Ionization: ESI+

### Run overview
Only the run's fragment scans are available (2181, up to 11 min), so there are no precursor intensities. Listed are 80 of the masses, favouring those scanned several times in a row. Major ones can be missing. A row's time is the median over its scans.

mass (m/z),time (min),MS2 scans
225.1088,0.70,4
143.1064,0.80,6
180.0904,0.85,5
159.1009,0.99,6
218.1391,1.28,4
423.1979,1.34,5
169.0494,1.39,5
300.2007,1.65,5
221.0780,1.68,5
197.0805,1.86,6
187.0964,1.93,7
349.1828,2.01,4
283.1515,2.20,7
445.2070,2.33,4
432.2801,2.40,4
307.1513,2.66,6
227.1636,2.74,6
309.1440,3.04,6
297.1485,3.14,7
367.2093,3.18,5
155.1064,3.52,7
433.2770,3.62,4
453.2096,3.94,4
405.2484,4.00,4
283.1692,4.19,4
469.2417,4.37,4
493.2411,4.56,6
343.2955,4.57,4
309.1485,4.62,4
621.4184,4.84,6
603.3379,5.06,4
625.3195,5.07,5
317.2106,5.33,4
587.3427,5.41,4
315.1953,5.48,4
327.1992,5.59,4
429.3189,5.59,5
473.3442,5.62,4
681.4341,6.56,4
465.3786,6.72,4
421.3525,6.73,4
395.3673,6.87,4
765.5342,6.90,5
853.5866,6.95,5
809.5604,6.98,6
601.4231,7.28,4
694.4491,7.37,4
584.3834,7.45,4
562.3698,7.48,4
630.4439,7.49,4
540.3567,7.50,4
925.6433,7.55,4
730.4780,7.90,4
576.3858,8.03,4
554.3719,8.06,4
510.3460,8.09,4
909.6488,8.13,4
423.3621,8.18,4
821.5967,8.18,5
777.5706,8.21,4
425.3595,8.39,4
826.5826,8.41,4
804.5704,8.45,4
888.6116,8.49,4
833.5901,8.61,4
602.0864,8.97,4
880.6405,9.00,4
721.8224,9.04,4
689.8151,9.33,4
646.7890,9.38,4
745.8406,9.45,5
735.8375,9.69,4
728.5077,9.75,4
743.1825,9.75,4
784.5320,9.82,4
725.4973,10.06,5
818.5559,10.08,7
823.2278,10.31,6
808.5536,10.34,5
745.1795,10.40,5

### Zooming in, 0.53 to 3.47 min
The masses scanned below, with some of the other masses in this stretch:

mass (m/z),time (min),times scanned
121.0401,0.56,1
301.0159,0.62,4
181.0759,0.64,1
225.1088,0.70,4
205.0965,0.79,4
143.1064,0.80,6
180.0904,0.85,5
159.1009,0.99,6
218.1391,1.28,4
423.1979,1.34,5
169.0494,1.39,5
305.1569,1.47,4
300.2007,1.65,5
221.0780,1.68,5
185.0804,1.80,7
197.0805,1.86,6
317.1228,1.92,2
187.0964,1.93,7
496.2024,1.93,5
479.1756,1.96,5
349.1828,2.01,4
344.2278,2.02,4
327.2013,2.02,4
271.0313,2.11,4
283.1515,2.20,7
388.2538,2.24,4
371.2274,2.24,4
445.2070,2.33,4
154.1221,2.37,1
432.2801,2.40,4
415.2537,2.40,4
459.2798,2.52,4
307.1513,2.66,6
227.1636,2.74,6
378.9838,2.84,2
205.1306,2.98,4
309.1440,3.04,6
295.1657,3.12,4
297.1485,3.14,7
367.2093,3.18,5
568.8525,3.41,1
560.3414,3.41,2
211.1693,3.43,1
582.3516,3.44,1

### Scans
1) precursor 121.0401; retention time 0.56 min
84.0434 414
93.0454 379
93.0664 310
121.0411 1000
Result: Ion formula probably C6H5N2O+. May be an in-source fragment.

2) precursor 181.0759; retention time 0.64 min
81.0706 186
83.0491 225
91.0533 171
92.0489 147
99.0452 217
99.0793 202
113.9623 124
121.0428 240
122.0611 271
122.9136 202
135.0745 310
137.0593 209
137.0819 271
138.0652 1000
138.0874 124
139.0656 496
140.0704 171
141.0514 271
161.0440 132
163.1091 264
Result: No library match. No confident formula. By mass alone: 91.0533 C7H7+. Often a marker: 91.0533 (benzyl or tropylium); isomers are possible.

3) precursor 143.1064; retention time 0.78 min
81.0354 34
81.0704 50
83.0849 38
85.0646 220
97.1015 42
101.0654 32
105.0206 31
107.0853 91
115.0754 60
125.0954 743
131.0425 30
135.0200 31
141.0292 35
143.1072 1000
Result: Fragments: 125.0954 C8H13O+, 85.0646 C5H9O+. Likely formula C8H14O2 ([M+H]+, ion C8H15O2+). Estimated probability 0.94.
Possible structures for C8H14O2 [M+H]+ (probability):
- gamma-Octanolactone, CCCCC1CCC(=O)O1 (0.10)
- 3,6-Octanedione, CCC(=O)CCC(=O)CC (0.04)
- 6-methylheptane-2,5-dione, CC(=O)CCC(=O)C(C)C (0.04)
- 3-methylheptane-2,6-dione, CC(=O)CCC(C)C(C)=O (0.03)
- 2,5-Octanedione, CCCC(=O)CCC(C)=O (0.03)
- something else (0.76)

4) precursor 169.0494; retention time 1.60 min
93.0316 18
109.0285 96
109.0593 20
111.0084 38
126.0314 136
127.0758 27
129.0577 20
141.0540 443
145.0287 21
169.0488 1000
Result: Assigned ions: 141.0540 C7H9O3+, 111.0084 C5H3O3+, 109.0285 C6H5O2+. Likely formula C8H8O4 ([M+H]+, ion C8H9O4+). Estimated probability 1.00.
Possible structures for C8H8O4 [M+H]+ (probability):
- 2,6-Dimethoxyquinone, COC1=CC(=O)C=C(OC)C1=O (0.35)
- 3-methoxy-6-methylcyclohex-5-ene-1,2,4-trione, COC1C(=O)C=C(C)C(=O)C1=O (0.06)
- something else (0.59)

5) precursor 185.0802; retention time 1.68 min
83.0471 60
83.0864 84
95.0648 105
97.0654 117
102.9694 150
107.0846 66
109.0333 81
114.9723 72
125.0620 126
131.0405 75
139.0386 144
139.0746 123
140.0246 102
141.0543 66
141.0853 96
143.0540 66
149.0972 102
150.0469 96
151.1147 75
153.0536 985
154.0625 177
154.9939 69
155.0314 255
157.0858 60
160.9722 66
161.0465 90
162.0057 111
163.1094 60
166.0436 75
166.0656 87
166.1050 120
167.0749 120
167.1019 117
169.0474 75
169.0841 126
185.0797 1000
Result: Fragments: 153.0536 C8H9O3+, 141.0543 C7H9O3+, 139.0746 C8H11O2+, 139.0386 C7H7O3+, 107.0846 C8H11+, 97.0654 C6H9O+. Ion formula C9H13O4+; adduct and structure open. Estimated probability 0.92.
Possible structures for C9H12O4 [M+H]+ (probability):
- 3,4,5-Trimethoxyphenol, COc1cc(O)cc(OC)c1OC (0.07)
- 7a-methoxy-4,5,6,7-tetrahydro-3aH-2-benzofuran-1,3-dione, COC12CCCCC1C(=O)OC2=O (0.04)
- 2,4,5-trimethoxyphenol, COc1cc(OC)c(OC)cc1O (0.04)
- something else (0.85)

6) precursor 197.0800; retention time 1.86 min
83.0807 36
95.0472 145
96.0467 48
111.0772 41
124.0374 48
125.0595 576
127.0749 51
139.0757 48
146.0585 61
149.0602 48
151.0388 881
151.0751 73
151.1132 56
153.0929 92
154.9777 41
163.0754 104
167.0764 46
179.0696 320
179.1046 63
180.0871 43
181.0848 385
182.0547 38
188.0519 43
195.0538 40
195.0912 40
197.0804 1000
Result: Peaks explained: 179.0696 C10H11O3+, 151.0388 C8H7O3+, 125.0595 C7H9O2+. Ion formula C10H13O4+; adduct and structure open. May be an in-source fragment. Estimated probability 1.00.

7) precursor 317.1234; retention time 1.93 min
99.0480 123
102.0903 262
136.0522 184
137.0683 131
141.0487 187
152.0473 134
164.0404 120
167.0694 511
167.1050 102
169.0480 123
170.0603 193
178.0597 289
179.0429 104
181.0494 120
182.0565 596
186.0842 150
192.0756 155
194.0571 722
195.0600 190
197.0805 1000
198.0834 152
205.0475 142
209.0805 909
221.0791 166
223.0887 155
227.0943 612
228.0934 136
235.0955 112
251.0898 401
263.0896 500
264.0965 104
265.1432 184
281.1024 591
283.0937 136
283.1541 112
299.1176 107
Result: Fragment formulas: 281.1024 C14H17O6+, 209.0805 C11H13O4+, 197.0805 C10H13O4+. Ion formula C14H21O8+; adduct and structure open. May be an in-source fragment. Estimated probability 1.00.

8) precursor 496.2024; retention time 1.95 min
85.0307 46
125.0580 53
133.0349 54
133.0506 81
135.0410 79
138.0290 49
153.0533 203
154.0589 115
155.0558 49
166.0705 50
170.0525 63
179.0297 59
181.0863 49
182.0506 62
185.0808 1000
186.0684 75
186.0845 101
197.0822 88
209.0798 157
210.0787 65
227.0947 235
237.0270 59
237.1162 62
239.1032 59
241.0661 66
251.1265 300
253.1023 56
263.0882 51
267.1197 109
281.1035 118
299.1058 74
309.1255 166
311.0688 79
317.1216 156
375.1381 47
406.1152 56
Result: Fragment formulas: 251.1265 C14H19O4+, 185.0808 C9H13O4+. Ion formula C20H34NO13+; adduct and structure open. Estimated probability 0.99.

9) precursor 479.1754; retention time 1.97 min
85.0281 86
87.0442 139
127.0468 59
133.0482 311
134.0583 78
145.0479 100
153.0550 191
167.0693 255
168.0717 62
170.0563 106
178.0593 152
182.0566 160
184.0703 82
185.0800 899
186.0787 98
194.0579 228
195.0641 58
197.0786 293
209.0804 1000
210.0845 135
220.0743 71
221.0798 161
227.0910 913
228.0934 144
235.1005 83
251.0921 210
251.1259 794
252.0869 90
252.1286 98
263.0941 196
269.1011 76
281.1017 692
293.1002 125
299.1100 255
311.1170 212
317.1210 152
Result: Fragments: 227.0910 C11H15O5+, 209.0804 C11H13O4+, 185.0800 C9H13O4+. Level 3: C20H30O13 | [M+H]+ | Kelampayoside A or isomer | COc1cc(OC2OC(COC3OCC(O)(CO)C3O)C(O)C(O)C2O)cc(OC)c1OC Ambiguous: 2-[(3,4,5-trihydroxyoxan-2-yl)oxymethyl]-6-(3,4,5-trimethoxyphenoxy)oxane-3,4,5-triol (COc1cc(OC2OC(COC3OCC(O)C(O)C3O)C(O)C(O)C2O)cc(OC)c1OC) fits too. (Organic oxygen compounds / Organooxygen compounds)

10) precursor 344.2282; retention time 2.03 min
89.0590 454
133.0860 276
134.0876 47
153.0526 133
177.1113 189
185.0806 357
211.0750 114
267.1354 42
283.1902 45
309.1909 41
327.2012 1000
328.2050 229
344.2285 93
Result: Peaks explained: 327.2012 C14H31O8+, 185.0806 C9H13O4+, 133.0860 C6H13O3+, 89.0590 C4H9O2+. heptaethylene glycol, OCCOCCOCCOCCOCCOCCOCCO; C14H30O8, [M+NH4]+. No standard was run. Estimated probability 0.92. Likely class: Organooxygen compounds.
Possible structures for C14H30O8 [M+NH4]+ (probability):
- heptaethylene glycol, OCCOCCOCCOCCOCCOCCOCCO (0.92)
- something else (0.08)

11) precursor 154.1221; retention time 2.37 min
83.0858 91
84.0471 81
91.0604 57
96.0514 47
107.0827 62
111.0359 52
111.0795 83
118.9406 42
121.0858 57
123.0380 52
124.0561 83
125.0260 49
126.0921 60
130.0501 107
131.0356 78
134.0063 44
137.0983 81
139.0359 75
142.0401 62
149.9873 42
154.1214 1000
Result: Ion formula probably C9H16NO+. This scan alone may not settle the call.

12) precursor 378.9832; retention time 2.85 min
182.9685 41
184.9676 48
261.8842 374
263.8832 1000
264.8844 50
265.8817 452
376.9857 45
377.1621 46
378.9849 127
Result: Reads as inorganic or metal-containing ion. Estimated probability 0.80.

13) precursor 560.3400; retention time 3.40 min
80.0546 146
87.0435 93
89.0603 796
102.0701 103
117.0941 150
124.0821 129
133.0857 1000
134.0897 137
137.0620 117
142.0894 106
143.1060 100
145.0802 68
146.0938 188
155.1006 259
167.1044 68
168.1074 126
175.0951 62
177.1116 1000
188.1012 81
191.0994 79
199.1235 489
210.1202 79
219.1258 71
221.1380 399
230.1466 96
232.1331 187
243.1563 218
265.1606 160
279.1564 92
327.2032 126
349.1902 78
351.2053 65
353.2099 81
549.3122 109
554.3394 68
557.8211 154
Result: Ion formula probably C28H50NO10+. This scan alone may not settle the call. Estimated probability 0.79.

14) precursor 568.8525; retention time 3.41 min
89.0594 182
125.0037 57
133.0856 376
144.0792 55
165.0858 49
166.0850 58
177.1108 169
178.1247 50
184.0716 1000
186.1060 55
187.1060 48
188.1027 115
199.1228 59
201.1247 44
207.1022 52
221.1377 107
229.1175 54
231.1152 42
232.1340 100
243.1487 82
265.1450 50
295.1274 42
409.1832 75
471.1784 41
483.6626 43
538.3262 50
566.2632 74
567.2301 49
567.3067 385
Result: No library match. No confident formula. By mass alone: 133.0856 C6H13O3+, 89.0594 C4H9O2+. Often a marker: 133.0856 (polyethylene glycol unit), 89.0594 (polyethylene glycol unit); isomers are possible.

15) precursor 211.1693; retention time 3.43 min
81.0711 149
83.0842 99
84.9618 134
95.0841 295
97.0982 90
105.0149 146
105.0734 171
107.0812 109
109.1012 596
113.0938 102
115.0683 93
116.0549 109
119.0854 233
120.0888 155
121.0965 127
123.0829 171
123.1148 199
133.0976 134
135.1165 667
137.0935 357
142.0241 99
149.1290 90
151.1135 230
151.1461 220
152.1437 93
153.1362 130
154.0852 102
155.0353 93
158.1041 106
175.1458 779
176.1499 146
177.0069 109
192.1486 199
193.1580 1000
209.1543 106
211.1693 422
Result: Ion formula C13H23O2+; adduct and structure open. This scan alone may not settle the call.

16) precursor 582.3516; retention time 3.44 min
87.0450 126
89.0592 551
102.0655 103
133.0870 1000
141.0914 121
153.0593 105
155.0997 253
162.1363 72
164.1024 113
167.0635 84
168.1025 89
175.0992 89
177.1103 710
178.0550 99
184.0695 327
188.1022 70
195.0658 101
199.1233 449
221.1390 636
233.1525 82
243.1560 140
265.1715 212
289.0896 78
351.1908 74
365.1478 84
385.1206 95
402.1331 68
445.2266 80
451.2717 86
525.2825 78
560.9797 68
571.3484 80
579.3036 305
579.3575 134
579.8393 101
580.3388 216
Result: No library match. No confident formula. By mass alone: 141.0914 C8H13O2+, 102.0655 C3H8N3O+, 89.0592 C4H9O2+. Often a marker: 89.0592 (polyethylene glycol unit); isomers are possible.

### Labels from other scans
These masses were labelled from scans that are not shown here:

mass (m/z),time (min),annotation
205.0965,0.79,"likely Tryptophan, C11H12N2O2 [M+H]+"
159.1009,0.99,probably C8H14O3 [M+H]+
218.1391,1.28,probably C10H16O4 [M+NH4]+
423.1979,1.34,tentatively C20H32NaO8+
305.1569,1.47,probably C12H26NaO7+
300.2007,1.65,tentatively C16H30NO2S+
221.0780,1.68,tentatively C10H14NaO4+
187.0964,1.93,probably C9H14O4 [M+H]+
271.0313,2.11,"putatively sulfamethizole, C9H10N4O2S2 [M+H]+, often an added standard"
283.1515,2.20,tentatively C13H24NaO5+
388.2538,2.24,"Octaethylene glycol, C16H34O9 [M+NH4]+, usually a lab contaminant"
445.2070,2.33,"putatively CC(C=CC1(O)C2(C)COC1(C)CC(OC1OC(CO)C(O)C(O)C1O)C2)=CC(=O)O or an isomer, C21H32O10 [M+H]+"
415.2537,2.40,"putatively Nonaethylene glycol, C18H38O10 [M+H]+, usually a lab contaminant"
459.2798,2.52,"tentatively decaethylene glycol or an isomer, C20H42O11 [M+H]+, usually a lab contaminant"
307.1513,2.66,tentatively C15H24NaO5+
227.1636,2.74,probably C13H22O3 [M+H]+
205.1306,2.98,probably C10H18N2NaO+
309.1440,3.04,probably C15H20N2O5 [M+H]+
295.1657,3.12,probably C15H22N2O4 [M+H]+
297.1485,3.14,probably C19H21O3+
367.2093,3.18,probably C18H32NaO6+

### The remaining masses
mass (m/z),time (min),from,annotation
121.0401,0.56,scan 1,tentatively C6H5N2O+
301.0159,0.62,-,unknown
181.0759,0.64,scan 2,unknown
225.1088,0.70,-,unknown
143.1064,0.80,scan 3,probably C8H14O2 [M+H]+
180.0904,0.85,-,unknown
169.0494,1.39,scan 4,probably C8H8O4 [M+H]+
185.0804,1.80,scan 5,C9H13O4+
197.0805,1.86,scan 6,C10H13O4+
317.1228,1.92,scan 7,C14H21O8+
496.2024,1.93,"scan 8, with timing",probably [M+NH4]+ of the molecule that gives 479.1756 (tentatively Kelampayoside A or an isomer)
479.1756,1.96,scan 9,"tentatively Kelampayoside A or an isomer, C20H30O13 [M+H]+"
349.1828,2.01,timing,"probably [M+Na]+ of the molecule that gives 344.2278 (heptaethylene glycol), usually a lab contaminant"
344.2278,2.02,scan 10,"heptaethylene glycol, C14H30O8 [M+NH4]+, usually a lab contaminant"
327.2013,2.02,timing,"probably [M+H]+ of the molecule that gives 344.2278 (heptaethylene glycol), usually a lab contaminant"
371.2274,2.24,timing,"probably [M+H]+ of the molecule that gives 388.2538 (Octaethylene glycol), usually a lab contaminant"
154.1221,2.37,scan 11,tentatively C9H16NO+
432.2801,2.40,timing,"probably [M+NH4]+ of the molecule that gives 415.2537 (putatively Nonaethylene glycol), usually a lab contaminant"
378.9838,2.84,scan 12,probably an inorganic or metal-containing ion
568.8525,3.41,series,"likely an ethoxylated polymer, in a series with steps of C2H4O"
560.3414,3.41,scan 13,"tentatively C28H50NO10+, in a PEG-type series, so probably a contaminant"
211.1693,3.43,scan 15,probably C13H23O2+
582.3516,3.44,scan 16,unknown

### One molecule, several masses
- At 1.96 min, 2 masses probably come from one molecule, tentatively Kelampayoside A or an isomer (C20H30O13): 479.1756 [M+H]+ and 496.2024 [M+NH4]+.
- At 2.02 min, 3 masses probably come from one molecule, heptaethylene glycol (C14H30O8), usually a lab contaminant: 344.2278 [M+NH4]+, 327.2013 [M+H]+ and 349.1828 [M+Na]+.
- At 2.24 min, 2 masses probably come from one molecule, Octaethylene glycol (C16H34O9), usually a lab contaminant: 388.2538 [M+NH4]+ and 371.2274 [M+H]+.
- At 2.40 min, 2 masses probably come from one molecule, putatively Nonaethylene glycol (C18H38O10), usually a lab contaminant: 415.2537 [M+H]+ and 432.2801 [M+NH4]+.